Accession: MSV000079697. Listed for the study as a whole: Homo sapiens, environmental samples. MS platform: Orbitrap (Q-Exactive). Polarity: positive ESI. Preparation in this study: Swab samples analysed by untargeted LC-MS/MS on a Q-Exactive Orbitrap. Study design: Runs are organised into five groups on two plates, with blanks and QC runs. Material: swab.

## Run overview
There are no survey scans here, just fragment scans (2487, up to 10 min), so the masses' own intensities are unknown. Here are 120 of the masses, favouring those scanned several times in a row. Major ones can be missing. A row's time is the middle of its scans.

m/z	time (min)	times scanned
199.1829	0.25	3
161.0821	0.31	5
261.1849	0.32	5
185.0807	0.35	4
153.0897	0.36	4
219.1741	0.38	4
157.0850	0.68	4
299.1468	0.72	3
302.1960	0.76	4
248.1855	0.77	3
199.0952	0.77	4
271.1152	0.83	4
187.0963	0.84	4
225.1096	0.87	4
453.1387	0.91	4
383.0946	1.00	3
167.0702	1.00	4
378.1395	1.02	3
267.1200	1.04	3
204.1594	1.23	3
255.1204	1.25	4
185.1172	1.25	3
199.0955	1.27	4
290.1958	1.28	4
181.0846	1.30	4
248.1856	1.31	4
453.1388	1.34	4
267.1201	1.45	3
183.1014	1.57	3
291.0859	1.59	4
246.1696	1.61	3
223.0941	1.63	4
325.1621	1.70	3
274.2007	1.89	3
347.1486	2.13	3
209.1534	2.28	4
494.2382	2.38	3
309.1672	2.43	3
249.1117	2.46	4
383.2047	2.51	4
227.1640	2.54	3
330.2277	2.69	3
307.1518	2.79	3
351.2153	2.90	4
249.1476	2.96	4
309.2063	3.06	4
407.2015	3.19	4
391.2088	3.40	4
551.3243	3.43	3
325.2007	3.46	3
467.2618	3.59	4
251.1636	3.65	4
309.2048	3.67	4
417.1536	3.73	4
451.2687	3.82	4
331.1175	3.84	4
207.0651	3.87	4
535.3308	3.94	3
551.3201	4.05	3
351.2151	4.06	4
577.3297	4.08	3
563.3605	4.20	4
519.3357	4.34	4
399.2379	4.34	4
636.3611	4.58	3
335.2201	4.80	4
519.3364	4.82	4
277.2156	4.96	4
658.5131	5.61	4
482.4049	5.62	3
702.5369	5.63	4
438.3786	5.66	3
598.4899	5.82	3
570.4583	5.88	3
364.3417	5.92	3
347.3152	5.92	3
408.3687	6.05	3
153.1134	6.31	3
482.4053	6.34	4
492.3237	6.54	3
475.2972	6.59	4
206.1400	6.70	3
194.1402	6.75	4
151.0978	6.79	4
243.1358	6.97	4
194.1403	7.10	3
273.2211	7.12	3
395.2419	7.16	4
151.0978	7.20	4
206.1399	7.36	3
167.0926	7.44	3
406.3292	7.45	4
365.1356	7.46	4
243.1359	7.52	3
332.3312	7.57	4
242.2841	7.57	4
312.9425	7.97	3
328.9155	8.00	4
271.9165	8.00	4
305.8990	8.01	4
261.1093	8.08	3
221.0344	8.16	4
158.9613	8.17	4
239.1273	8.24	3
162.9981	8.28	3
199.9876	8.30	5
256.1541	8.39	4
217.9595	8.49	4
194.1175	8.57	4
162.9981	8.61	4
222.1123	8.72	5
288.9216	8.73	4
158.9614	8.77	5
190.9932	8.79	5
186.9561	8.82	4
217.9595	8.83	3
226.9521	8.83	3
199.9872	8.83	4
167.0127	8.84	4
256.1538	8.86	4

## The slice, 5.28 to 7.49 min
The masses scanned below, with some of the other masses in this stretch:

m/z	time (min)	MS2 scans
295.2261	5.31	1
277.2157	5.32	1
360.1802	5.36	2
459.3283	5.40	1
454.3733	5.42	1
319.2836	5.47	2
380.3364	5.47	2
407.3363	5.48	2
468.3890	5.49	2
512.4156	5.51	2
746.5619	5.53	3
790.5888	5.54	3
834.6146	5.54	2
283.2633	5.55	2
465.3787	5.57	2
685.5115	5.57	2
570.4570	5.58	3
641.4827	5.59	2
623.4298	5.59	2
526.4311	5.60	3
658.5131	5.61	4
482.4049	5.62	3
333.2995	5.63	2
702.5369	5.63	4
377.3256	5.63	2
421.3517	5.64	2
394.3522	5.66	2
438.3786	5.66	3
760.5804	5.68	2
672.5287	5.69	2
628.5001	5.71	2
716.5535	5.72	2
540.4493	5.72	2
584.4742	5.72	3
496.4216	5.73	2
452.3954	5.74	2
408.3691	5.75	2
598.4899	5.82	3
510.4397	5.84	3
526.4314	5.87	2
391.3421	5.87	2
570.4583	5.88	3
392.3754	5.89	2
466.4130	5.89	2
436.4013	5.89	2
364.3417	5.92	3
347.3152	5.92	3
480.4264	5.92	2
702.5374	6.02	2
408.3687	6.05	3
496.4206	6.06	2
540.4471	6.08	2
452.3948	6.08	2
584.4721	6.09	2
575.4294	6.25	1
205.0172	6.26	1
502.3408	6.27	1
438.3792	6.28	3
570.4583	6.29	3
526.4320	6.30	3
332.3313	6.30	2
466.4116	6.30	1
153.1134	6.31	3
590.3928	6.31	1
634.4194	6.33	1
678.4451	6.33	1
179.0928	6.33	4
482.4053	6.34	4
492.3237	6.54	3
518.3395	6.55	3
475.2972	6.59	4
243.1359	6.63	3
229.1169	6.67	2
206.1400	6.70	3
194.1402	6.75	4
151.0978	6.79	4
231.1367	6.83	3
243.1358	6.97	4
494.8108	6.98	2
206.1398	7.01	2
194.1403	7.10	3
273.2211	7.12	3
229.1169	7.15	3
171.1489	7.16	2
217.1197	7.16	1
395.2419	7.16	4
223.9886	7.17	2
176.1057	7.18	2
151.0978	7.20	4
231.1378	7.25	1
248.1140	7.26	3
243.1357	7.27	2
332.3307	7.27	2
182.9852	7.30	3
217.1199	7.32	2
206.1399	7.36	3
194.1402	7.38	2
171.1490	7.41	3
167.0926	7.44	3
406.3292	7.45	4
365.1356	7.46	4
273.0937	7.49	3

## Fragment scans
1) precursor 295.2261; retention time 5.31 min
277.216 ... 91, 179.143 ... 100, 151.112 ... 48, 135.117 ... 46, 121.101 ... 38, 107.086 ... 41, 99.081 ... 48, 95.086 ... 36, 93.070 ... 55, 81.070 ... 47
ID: A weak lead: FA 18:3;O, C18H30O3, [M+H]+. (p = 0.54).
Annotated peaks:
- 277.216 = C18H29O2+ (H2O lost)
- 179.143 = C12H19O+
- 151.112 = C10H15O+
- 135.117 = C10H15+
- 107.086 = C8H11+
- 99.081 = C6H11O+
- 95.086 = C7H11+
- 93.070 = C7H9+
- 81.070 = C6H9+

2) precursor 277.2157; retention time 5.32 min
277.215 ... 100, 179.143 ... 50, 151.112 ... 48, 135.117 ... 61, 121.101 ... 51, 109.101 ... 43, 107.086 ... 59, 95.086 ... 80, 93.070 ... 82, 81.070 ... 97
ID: Comes out with scan 1, and together they fit one molecule, C18H30O3, as [M+H]+ there and [M+H-H2O]+ here. The ion is then C18H29O2+.
Annotated peaks:
- 277.215 = precursor
- 179.143 = C12H19O+ (C6H10O lost)
- 151.112 = C10H15O+
- 135.117 = C10H15+
- 109.101 = C8H13+
- 107.086 = C8H11+
- 95.086 = C7H11+
- 93.070 = C7H9+
- 81.070 = C6H9+

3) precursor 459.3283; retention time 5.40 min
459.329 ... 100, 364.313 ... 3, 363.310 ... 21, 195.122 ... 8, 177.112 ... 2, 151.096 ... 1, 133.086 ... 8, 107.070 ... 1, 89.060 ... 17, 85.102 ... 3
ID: Likely formula C23H48O7 ([M+Na]+, ion C23H48NaO7+). (p = 0.92). Class: Organooxygen compounds. Another ion of the same compound would help confirm this.
Annotated peaks:
- 459.329 = precursor
- 363.310 = C20H43O5+ (C3H5NaO2 lost)
- 195.122 = C8H19O5+
- 177.112 = C8H17O4+
- 151.096 = C6H15O4+
- 133.086 = C6H13O3+
- 107.070 = C4H11O3+
- 89.060 = C4H9O2+
- 85.102 = C6H13+

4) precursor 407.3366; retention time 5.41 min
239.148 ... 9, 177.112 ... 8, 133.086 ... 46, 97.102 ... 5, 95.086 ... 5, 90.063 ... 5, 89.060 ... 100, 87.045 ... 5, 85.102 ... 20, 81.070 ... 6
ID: Tentative: Laureth-5 (C22H46O6, [M+H]+), CCCCCCCCCCCCOCCOCCOCCOCCOCCO, or a close isomer. Chain, branch and double-bond positions are not determined. (Organic oxygen compounds > Organooxygen compounds).
Annotated peaks:
- 239.148 = C10H23O6+
- 97.102 = C7H13+
- 87.045 = C4H7O2+
- 85.102 = C6H13+

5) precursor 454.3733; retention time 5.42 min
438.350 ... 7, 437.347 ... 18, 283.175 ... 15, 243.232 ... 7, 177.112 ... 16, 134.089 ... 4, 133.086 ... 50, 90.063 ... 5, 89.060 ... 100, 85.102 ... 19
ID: Comes out with scan 3, and together they fit one molecule, C23H48O7, as [M+Na]+ there and [M+NH4]+ here. Tentatively CCCCCCCCCCCOCCOCCOCCOCCOCCOCCO or a related isomer (C23H48O7, [M+NH4]+). (p = 0.66). Class: Organooxygen compounds.
Annotated peaks:
- 437.347 = C23H49O7+ (NH3 lost)
- 283.175 = C12H27O7+
- 243.232 = C15H31O2+
- 177.112 = C8H17O4+
- 133.086 = C6H13O3+
- 89.060 = C4H9O2+
- 85.102 = C6H13+

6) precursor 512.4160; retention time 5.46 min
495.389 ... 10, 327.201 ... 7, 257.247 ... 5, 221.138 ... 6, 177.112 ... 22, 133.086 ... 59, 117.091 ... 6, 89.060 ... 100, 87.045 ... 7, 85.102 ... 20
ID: The ion is C26H58NO8+. (p = 0.99).
Annotated peaks:
- 495.389 = C26H55O8+ (NH3 lost)
- 327.201 = C14H31O8+
- 257.247 = C16H33O2+
- 221.138 = C10H21O5+
- 177.112 = C8H17O4+
- 133.086 = C6H13O3+
- 117.091 = C6H13O2+
- 89.060 = C4H9O2+
- 87.045 = C4H7O2+
- 85.102 = C6H13+

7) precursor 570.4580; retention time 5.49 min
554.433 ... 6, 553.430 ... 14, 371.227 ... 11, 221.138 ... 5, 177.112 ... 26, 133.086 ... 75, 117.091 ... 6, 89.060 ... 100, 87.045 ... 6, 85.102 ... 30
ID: Level 3: related to the [M+NH4]+ ion of Polidocanol, CCCCCCCCCCCCOCCOCCOCCOCCOCCOCCOCCOCCOCCO, with -CH2O (-30.0106 Da). 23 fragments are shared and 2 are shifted. Formula C29H60O9, [M+NH4]+. Treat the relationship as a lead only.
Annotated peaks:
- 553.430 = C29H61O9+ (NH3 lost)
- 371.227 = C16H35O9+
- 221.138 = C10H21O5+
- 177.112 = C8H17O4+
- 133.086 = C6H13O3+
- 117.091 = C6H13O2+
- 89.060 = C4H9O2+
- 87.045 = C4H7O2+
- 85.102 = C6H13+

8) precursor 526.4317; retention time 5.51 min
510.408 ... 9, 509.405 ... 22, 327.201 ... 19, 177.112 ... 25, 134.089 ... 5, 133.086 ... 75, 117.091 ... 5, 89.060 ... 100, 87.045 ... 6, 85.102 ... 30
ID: Likely formula C27H56O8 ([M+NH4]+, ion C27H60NO8+). (p = 0.95). Class: Organooxygen compounds.
Structure candidates for C27H56O8 [M+NH4]+, most likely first:
- CCCCCCCCCCCCCOCCOCCOCCOCCOCCOCCOCCO (0.19)
- CCCCCCCCCCCC(C)OCCOCCOCCOCCOCCOCCOCCO (in silico) (0.10)
- none of these (0.71)
Annotated peaks:
- 509.405 = C27H57O8+ (NH3 lost)
- 327.201 = C14H31O8+
- 117.091 = C6H13O2+
- 87.045 = C4H7O2+
- 85.102 = C6H13+

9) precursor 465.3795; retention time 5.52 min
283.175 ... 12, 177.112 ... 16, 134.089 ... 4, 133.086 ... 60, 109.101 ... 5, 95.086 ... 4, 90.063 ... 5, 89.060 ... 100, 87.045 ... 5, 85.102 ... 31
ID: Likely formula C25H52O7 ([M+H]+, ion C25H53O7+). (p = 0.99).
Annotated peaks:
- 283.175 = C12H27O7+
- 109.101 = C8H13+
- 95.086 = C7H11+
- 87.045 = C4H7O2+
- 85.102 = C6H13+

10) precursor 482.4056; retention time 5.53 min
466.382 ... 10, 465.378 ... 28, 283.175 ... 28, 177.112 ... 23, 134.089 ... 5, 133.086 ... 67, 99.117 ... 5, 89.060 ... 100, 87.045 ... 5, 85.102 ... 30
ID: Comes out with scan 9, and together they fit one molecule, C25H52O7, as [M+H]+ there and [M+NH4]+ here. That would make the ion C25H56NO7+.
Annotated peaks:
- 465.378 = C25H53O7+ (NH3 lost)
- 283.175 = C12H27O7+
- 99.117 = C7H15+
- 87.045 = C4H7O2+
- 85.102 = C6H13+

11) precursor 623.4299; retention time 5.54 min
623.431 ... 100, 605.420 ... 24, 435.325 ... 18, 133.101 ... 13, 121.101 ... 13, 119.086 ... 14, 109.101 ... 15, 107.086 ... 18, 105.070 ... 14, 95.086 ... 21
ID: The ion is C39H59O6+. (p = 0.96).
Annotated peaks:
- 623.431 = precursor
- 605.420 = C39H57O5+ (H2O lost)
- 435.325 = C30H43O2+
- 133.101 = C10H13+
- 119.086 = C9H11+
- 109.101 = C8H13+
- 107.086 = C8H11+
- 105.070 = C8H9+
- 95.086 = C7H11+

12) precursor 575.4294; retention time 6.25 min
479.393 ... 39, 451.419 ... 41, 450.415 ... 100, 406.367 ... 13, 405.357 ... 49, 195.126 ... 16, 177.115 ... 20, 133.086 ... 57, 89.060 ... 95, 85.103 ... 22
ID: Tentative composition C35H59O6+. The call may need more than this one scan.

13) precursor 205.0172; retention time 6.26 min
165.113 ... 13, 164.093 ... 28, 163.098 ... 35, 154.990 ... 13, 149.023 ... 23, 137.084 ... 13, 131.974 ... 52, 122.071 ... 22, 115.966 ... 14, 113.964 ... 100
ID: Probably not a sample metabolite as such: iron adduct ion, FeC7H9N4+. A better scan would help confirm this. (p = 0.75)

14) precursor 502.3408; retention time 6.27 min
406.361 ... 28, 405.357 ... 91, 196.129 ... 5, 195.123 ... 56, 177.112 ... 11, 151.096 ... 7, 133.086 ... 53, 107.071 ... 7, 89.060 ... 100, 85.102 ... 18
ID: Tentatively CCCCCCCCCCCCCCCOCCOCCOCCOCCOS(=O)(=O)O or a related isomer (C23H48O8S, [M+NH4]+). (p = 0.65). Class: Organic sulfuric acids and derivatives.
Annotated peaks:
- 405.357 = C23H49O5+ (H3NO3S lost)
- 195.123 = C8H19O5+
- 177.112 = C8H17O4+
- 151.096 = C6H15O4+
- 133.086 = C6H13O3+
- 107.071 = C4H11O3+
- 89.060 = C4H9O2+
- 85.102 = C6H13+

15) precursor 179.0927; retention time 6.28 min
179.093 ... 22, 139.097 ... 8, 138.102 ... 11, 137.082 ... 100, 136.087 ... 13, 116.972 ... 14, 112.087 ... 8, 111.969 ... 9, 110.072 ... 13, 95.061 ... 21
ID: Likely formula C8H10N4O ([M+H]+, ion C8H11N4O+). (p = 0.84).
Annotated peaks:
- 179.093 = precursor
- 137.082 = C6H9N4+ (C2H2O lost)
- 136.087 = C7H10N3+ (HNCO lost)
- 112.087 = C5H10N3+ (C3HNO lost)
- 110.072 = C5H8N3+ (C3H3NO lost)
- 95.061 = C5H7N2+ (C3H4N2O lost)

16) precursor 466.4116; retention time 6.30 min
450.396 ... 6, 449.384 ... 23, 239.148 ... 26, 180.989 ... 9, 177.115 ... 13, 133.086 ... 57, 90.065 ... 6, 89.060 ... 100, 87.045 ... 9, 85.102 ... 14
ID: Tentatively CCCCCCCCCCCCCCCOCCOCCOCCOCCOCCO or a related isomer (C25H52O6, [M+NH4]+). (p = 0.53). Class: Organooxygen compounds.
Annotated peaks:
- 449.384 = C25H53O6+ (NH3 lost)
- 239.148 = C10H23O6+
- 87.045 = C4H7O2+
- 85.102 = C6H13+

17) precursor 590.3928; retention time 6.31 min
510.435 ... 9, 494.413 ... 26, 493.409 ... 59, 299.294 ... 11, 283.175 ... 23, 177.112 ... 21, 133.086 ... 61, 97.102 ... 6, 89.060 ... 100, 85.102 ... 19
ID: Tentative composition C27H60NO10S+. (p = 0.63).
Structure candidates for C27H56O10S [M+NH4]+, most likely first:
- CCCCCCCCCCCCCCCOCCOCCOCCOCCOCCOCCOS(=O)(=O)O (0.49)
- none of these (0.51)
Annotated peaks:
- 493.409 = C27H57O7+ (H3NO3S lost)
- 299.294 = C19H39O2+
- 283.175 = C12H27O7+
- 177.112 = C8H17O4+
- 133.086 = C6H13O3+
- 97.102 = C7H13+
- 89.060 = C4H9O2+
- 85.102 = C6H13+

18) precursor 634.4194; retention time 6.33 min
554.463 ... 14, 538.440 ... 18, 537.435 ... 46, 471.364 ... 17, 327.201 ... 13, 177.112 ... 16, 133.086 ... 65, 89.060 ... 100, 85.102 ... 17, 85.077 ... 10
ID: Likely formula C29H60O11S ([M+NH4]+, ion C29H64NO11S+). (p = 0.87).
Structure candidates for C29H60O11S [M+NH4]+, most likely first:
- CCCCCCCCCCCCCCCOCCOCCOCCOCCOCCOCCOCCOS(=O)(=O)O (in silico) (0.15)
- none of these (0.85)
Annotated peaks:
- 537.435 = C29H61O8+ (H3NO3S lost)
- 327.201 = C14H31O8+
- 177.112 = C8H17O4+
- 133.086 = C6H13O3+
- 89.060 = C4H9O2+
- 85.102 = C6H13+

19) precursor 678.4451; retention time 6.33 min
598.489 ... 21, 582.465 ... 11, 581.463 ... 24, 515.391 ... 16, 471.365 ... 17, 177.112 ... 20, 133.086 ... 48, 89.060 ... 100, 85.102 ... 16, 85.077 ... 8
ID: Likely formula C31H64O12S ([M+NH4]+, ion C31H68NO12S+). (p = 0.78).
Structure candidates for C31H64O12S [M+NH4]+, most likely first:
- CCCCCCCCCCCCCCCOCCOCCOCCOCCOCCOCCOCCOCCOS(=O)(=O)O (in silico) (0.17)
- none of these (0.83)
Annotated peaks:
- 581.463 = C31H65O9+ (H3NO3S lost)
- 177.112 = C8H17O4+
- 133.086 = C6H13O3+
- 89.060 = C4H9O2+
- 85.102 = C6H13+

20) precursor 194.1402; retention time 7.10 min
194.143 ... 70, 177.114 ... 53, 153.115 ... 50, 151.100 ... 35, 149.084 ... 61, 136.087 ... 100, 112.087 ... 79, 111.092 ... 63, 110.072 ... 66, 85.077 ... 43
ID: Neutral losses: NH3 to 177.114. Formula candidates: C9H16N5+ 0.74. Top candidate: [M+H]+ of C9H15N5. Under C9H16N5+: assigned product ions: 136.087 C7H10N3+, 112.087 C5H10N3+, 111.092 C6H11N2+, 110.072 C5H8N3+, 85.077 C4H9N2+. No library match.

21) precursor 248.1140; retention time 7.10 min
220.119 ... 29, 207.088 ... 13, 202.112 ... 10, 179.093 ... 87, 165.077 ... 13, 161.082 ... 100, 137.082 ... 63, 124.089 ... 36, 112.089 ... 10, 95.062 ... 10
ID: Tentative composition C11H14N5O2+. (p = 0.61).
Annotated peaks:
- 220.119 = C10H14N5O+ (CO lost)
- 207.088 = C9H11N4O2+ (C2H3N lost)
- 179.093 = C8H11N4O+ (C3H3NO lost)
- 165.077 = C7H9N4O+ (C4H5NO lost)
- 161.082 = C8H9N4+ (C3H5NO2 lost)
- 137.082 = C6H9N4+

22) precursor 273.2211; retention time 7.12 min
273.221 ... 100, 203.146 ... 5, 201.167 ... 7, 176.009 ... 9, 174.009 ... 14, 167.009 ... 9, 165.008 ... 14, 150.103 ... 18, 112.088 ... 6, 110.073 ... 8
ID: Tentative composition C19H29O+. A better scan would help confirm this.

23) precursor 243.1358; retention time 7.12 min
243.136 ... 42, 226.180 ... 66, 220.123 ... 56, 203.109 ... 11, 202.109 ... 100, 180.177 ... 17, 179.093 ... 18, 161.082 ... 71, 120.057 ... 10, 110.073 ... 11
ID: The ion is C12H15N6+. Another ion of the same compound would help confirm this.

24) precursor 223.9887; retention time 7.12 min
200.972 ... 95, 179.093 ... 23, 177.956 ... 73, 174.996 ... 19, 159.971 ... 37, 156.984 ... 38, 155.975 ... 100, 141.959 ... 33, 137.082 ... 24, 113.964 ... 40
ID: Reads as inorganic or metal-containing ion. (p = 0.80)

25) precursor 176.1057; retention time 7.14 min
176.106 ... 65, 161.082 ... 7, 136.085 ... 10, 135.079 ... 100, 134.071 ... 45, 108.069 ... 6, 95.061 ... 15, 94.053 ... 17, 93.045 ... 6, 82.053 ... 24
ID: Low-mass fragments fit 161.082 C8H9N4+, 134.071 C7H8N3+. Formula: undetermined. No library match.

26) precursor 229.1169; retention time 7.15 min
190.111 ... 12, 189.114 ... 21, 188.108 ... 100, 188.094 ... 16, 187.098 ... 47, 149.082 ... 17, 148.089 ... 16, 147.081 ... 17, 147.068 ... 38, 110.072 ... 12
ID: Low-mass fragments fit 149.082 C7H9N4+, 110.072 C5H8N3+. Formula: undetermined. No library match.

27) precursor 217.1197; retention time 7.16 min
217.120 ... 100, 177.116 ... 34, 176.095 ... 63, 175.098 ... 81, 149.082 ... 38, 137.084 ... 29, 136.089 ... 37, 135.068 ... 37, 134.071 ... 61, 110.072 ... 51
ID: Tentative composition C10H13N6+. A better scan would help confirm this.

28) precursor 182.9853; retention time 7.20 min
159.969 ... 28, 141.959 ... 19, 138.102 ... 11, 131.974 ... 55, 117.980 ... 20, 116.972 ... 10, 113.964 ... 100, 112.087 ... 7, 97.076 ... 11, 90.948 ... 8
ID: Reads as inorganic or metal-containing ion. (p = 0.80)

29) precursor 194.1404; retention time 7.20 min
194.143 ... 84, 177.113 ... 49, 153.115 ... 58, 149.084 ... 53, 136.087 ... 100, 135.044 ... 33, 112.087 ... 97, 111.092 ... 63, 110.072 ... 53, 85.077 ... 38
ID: Neutral losses: NH3 to 177.113. Formula candidates: C9H16N5+ 0.65. Top candidate: [M+H]+ of C9H15N5. Under C9H16N5+: fragments: 136.087 C7H10N3+, 112.087 C5H10N3+, 111.092 C6H11N2+, 110.072 C5H8N3+, 85.077 C4H9N2+. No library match.

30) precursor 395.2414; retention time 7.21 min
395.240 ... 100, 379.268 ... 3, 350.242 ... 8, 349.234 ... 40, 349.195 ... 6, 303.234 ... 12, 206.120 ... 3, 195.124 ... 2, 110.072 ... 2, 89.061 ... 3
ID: Tentative composition C20H36NaO6+. (p = 0.68).
Annotated peaks:
- 395.240 = precursor
- 349.234 = C19H34NaO4+ (CH2O2 lost)

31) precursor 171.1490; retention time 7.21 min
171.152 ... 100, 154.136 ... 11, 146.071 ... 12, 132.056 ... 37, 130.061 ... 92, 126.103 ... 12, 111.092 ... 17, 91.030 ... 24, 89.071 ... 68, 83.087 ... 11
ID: Low-mass fragments fit 126.103 C6H12N3+, 111.092 C6H11N2+, 89.071 C3H9N2O+. Formula: undetermined. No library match.

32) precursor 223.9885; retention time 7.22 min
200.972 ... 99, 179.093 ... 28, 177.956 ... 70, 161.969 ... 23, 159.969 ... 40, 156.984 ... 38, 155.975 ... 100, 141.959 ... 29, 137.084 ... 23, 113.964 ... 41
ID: Reads as inorganic or metal-containing ion. (p = 0.80)

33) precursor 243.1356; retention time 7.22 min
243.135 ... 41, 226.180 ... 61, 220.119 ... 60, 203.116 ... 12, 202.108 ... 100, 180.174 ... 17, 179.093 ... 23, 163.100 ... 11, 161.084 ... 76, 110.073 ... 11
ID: The ion is C12H15N6+. Another ion of the same compound would help confirm this. Some main peaks are unassigned, so the spectrum may be mixed.

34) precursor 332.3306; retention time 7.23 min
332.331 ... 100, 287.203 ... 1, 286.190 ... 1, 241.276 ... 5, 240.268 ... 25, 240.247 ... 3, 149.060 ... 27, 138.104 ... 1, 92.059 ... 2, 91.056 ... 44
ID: The ion is C23H42N+. A better scan would help confirm this.

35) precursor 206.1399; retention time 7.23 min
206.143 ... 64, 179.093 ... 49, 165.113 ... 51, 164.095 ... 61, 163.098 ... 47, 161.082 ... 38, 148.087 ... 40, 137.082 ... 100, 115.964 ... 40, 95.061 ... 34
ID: Neutral losses: C2H7N to 161.082. Low-mass fragments fit 165.113 C8H13N4+, 163.098 C8H11N4+, 161.082 C8H9N4+, 148.087 C8H10N3+, 137.082 C6H9N4+, 95.061 C5H7N2+. Formula: undetermined. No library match.

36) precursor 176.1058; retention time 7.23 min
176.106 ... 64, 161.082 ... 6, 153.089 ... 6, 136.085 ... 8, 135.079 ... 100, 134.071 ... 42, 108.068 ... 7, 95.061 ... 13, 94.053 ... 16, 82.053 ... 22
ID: Low-mass fragments fit 161.082 C8H9N4+, 134.071 C7H8N3+. Formula: undetermined. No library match.

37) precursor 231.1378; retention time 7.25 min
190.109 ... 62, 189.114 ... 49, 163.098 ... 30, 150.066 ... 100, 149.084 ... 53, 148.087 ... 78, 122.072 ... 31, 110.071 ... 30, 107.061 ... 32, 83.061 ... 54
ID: Low-mass fragments fit 110.071 C5H8N3+, 83.061 C4H7N2+. Formula: undetermined. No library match.

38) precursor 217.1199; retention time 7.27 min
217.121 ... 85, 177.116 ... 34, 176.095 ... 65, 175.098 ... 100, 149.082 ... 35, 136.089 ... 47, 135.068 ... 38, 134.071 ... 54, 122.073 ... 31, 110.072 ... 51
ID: Tentative composition C10H13N6+. A better scan would help confirm this.

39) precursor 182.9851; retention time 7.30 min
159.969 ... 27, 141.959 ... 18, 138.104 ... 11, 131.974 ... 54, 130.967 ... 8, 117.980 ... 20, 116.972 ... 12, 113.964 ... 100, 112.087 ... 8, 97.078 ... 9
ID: Reads as inorganic or metal-containing ion. (p = 0.80)

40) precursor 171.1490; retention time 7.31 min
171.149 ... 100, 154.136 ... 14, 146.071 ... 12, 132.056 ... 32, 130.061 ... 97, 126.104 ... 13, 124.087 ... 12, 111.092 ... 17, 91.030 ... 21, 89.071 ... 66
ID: Tentative composition C9H19N2O+. A better scan would help confirm this.

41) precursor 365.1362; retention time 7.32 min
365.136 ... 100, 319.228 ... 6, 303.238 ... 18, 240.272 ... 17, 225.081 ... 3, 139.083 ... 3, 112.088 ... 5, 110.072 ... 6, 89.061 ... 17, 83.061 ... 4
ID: Tentative composition C20H22NaO5+. A better scan would help confirm this.

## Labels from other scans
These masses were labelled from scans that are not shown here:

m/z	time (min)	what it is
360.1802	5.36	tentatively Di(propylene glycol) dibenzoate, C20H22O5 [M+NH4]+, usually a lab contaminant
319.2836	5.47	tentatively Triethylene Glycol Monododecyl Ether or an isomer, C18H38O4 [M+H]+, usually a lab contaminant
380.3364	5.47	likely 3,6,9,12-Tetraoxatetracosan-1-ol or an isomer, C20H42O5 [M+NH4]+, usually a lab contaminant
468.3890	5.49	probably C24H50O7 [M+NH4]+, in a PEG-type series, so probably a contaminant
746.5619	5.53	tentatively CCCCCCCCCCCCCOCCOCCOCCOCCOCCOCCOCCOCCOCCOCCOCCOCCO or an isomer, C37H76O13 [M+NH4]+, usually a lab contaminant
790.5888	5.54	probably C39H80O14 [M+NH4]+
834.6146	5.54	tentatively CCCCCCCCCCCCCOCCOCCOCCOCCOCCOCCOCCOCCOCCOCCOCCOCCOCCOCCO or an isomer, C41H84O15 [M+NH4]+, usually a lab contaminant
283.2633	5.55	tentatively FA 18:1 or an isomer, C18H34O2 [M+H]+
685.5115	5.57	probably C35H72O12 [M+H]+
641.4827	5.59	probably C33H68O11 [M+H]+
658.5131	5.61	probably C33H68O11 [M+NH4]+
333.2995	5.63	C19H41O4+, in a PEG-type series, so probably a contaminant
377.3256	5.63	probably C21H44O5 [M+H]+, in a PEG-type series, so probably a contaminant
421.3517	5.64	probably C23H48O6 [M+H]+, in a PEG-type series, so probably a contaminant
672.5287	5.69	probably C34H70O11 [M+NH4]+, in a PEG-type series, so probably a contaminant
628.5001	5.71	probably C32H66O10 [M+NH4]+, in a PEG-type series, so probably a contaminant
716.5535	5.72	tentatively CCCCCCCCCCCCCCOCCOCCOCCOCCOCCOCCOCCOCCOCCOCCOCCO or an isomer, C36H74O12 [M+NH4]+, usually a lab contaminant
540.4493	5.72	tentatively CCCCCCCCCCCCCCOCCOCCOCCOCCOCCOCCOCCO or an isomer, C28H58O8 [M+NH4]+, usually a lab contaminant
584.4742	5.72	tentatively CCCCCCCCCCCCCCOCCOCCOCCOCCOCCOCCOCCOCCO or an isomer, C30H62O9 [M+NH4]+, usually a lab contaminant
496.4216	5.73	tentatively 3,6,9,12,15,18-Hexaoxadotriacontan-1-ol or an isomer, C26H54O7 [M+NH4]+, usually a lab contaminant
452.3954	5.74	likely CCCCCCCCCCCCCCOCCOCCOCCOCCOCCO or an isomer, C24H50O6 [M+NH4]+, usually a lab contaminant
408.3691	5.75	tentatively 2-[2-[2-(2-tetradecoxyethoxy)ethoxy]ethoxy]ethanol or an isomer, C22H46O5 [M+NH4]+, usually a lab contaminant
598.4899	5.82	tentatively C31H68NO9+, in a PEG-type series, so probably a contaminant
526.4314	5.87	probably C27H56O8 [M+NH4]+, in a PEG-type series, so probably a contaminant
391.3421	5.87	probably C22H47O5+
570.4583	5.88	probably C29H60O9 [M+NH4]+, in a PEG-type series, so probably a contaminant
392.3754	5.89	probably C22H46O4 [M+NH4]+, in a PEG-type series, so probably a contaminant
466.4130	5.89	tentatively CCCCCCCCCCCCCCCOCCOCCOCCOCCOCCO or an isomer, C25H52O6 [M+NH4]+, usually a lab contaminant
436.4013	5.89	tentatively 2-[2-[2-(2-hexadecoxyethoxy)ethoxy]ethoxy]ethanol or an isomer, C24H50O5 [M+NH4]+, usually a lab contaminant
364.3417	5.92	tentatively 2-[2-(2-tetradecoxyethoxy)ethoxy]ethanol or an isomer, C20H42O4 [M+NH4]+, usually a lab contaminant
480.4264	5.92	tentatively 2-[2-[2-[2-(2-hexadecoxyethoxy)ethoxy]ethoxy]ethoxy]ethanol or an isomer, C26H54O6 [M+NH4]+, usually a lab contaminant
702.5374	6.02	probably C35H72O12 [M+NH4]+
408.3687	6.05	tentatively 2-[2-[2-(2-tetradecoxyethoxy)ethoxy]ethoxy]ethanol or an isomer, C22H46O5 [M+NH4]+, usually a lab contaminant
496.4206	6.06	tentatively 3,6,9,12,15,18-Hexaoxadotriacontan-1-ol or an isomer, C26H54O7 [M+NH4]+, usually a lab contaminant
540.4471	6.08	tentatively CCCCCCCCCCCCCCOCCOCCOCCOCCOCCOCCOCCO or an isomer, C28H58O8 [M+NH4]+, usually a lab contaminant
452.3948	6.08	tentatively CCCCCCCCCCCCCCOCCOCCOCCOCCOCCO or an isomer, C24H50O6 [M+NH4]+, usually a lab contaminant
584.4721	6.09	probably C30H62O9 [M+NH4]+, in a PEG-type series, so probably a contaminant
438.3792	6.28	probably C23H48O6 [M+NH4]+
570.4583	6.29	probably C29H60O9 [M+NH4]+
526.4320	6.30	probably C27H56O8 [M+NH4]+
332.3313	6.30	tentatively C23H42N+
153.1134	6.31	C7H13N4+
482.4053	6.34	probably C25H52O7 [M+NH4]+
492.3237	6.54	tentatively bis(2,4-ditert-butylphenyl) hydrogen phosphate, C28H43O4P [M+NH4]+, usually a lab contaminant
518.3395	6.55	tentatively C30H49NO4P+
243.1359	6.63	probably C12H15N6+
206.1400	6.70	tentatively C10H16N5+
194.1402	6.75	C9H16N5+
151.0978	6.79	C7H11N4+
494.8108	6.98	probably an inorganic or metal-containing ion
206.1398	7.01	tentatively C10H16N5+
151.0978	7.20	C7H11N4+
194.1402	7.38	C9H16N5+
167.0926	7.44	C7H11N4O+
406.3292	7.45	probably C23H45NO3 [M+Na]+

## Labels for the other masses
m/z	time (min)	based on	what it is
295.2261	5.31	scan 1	tentatively FA 18:3;O, C18H30O3 [M+H]+
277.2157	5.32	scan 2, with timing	probably [M+H-H2O]+ of the molecule that gives 295.2261 (tentatively FA 18:3;O)
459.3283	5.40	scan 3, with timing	probably [M+Na]+ of the molecule that gives 454.3733 (tentatively CCCCCCCCCCCOCCOCCOCCOCCOCCOCCO or an isomer), usually a lab contaminant
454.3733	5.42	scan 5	tentatively CCCCCCCCCCCOCCOCCOCCOCCOCCOCCO or an isomer, C23H48O7 [M+NH4]+, usually a lab contaminant
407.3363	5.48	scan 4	tentatively Laureth-5 or an isomer, C22H46O6 [M+H]+, usually a lab contaminant
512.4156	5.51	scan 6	C26H58NO8+, in a PEG-type series, so probably a contaminant
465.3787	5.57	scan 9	probably C25H52O7 [M+H]+, in a PEG-type series, so probably a contaminant
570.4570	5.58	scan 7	probably C29H60O9 [M+NH4]+, in a PEG-type series, so probably a contaminant
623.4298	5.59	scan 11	C39H59O6+
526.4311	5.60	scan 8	probably C27H56O8 [M+NH4]+, in a PEG-type series, so probably a contaminant
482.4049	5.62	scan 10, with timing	probably [M+NH4]+ of the molecule that gives 465.3787 (C25H52O7), in a PEG-type series, so probably a contaminant
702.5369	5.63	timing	probably [M+NH4]+ of the molecule that gives 685.5115 (C35H72O12)
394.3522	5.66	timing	probably [M+NH4]+ of the molecule that gives 377.3256 (C21H44O5), in a PEG-type series, so probably a contaminant
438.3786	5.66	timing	probably [M+NH4]+ of the molecule that gives 421.3517 (C23H48O6), in a PEG-type series, so probably a contaminant
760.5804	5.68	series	likely an ethoxylated polymer, in a series with steps of C2H4O
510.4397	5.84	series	likely an ethoxylated polymer, in a series with steps of C2H4O
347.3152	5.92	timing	probably [M+H]+ of the molecule that gives 364.3417 (tentatively 2-[2-(2-tetradecoxyethoxy)ethoxy]ethanol or an isomer), usually a lab contaminant
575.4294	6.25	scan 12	tentatively C35H59O6+
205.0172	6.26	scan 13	probably an iron adduct ion
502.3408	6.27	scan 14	tentatively CCCCCCCCCCCCCCCOCCOCCOCCOCCOS(=O)(=O)O or an isomer, C23H48O8S [M+NH4]+, usually a lab contaminant
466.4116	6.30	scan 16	tentatively CCCCCCCCCCCCCCCOCCOCCOCCOCCOCCO or an isomer, C25H52O6 [M+NH4]+, usually a lab contaminant
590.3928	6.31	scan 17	tentatively C27H60NO10S+, in a PEG-type series, so probably a contaminant
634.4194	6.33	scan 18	probably C29H60O11S [M+NH4]+, in a PEG-type series, so probably a contaminant
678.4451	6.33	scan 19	probably C31H64O12S [M+NH4]+, in a PEG-type series, so probably a contaminant
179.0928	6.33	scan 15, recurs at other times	probably C8H10N4O [M+H]+ (perhaps background, or a peak's tail)
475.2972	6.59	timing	probably [M+H]+ of the molecule that gives 492.3237 (C28H43O4P), usually a lab contaminant
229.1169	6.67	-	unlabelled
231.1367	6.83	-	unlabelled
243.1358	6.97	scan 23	probably C12H15N6+
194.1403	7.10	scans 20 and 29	unlabelled
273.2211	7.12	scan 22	tentatively C19H29O+
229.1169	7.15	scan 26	unlabelled
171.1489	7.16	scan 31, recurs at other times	unlabelled (perhaps background, or a peak's tail)
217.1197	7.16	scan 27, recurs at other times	tentatively C10H13N6+ (perhaps background, or a peak's tail)
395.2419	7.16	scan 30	tentatively C20H36NaO6+
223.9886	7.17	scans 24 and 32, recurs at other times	probably an inorganic or metal-containing ion (perhaps background, or a peak's tail)
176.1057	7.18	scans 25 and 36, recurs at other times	unlabelled (perhaps background, or a peak's tail)
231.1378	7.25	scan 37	unlabelled
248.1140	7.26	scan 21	tentatively C11H14N5O2+
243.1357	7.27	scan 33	probably C12H15N6+ (the spectrum may be mixed)
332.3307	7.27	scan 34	probably C23H42N+
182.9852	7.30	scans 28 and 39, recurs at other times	probably an inorganic or metal-containing ion (perhaps background, or a peak's tail)
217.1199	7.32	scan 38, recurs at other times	tentatively C10H13N6+ (perhaps background, or a peak's tail)
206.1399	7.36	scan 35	unlabelled
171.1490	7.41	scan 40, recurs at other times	tentatively C9H19N2O+ (perhaps background, or a peak's tail)
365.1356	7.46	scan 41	tentatively C20H22NaO5+
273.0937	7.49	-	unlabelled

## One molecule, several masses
- At 5.31 min, 2 masses probably come from one molecule, tentatively FA 18:3;O (C18H30O3): 295.2261 [M+H]+ and 277.2157 [M+H-H2O]+.
- At 5.42 min, 2 masses probably come from one molecule, tentatively CCCCCCCCCCCOCCOCCOCCOCCOCCOCCO or an isomer (C23H48O7), usually a lab contaminant: 454.3733 [M+NH4]+ and 459.3283 [M+Na]+.
- At 5.57 min, 2 masses probably come from one molecule, C25H52O7, in a PEG-type series, so probably a contaminant: 465.3787 [M+H]+ and 482.4049 [M+NH4]+.
- At 5.57 min, 2 masses probably come from one molecule, C35H72O12: 685.5115 [M+H]+ and 702.5369 [M+NH4]+.
- At 5.63 min, 2 masses probably come from one molecule, C21H44O5, in a PEG-type series, so probably a contaminant: 377.3256 [M+H]+ and 394.3522 [M+NH4]+.
- At 5.64 min, 2 masses probably come from one molecule, C23H48O6, in a PEG-type series, so probably a contaminant: 421.3517 [M+H]+ and 438.3786 [M+NH4]+.
- At 5.92 min, 2 masses probably come from one molecule, tentatively 2-[2-(2-tetradecoxyethoxy)ethoxy]ethanol or an isomer (C20H42O4), usually a lab contaminant: 364.3417 [M+NH4]+ and 347.3152 [M+H]+.
- At 6.54 min, 2 masses probably come from one molecule, tentatively bis(2,4-ditert-butylphenyl) hydrogen phosphate (C28H43O4P), usually a lab contaminant: 492.3237 [M+NH4]+ and 475.2972 [M+H]+.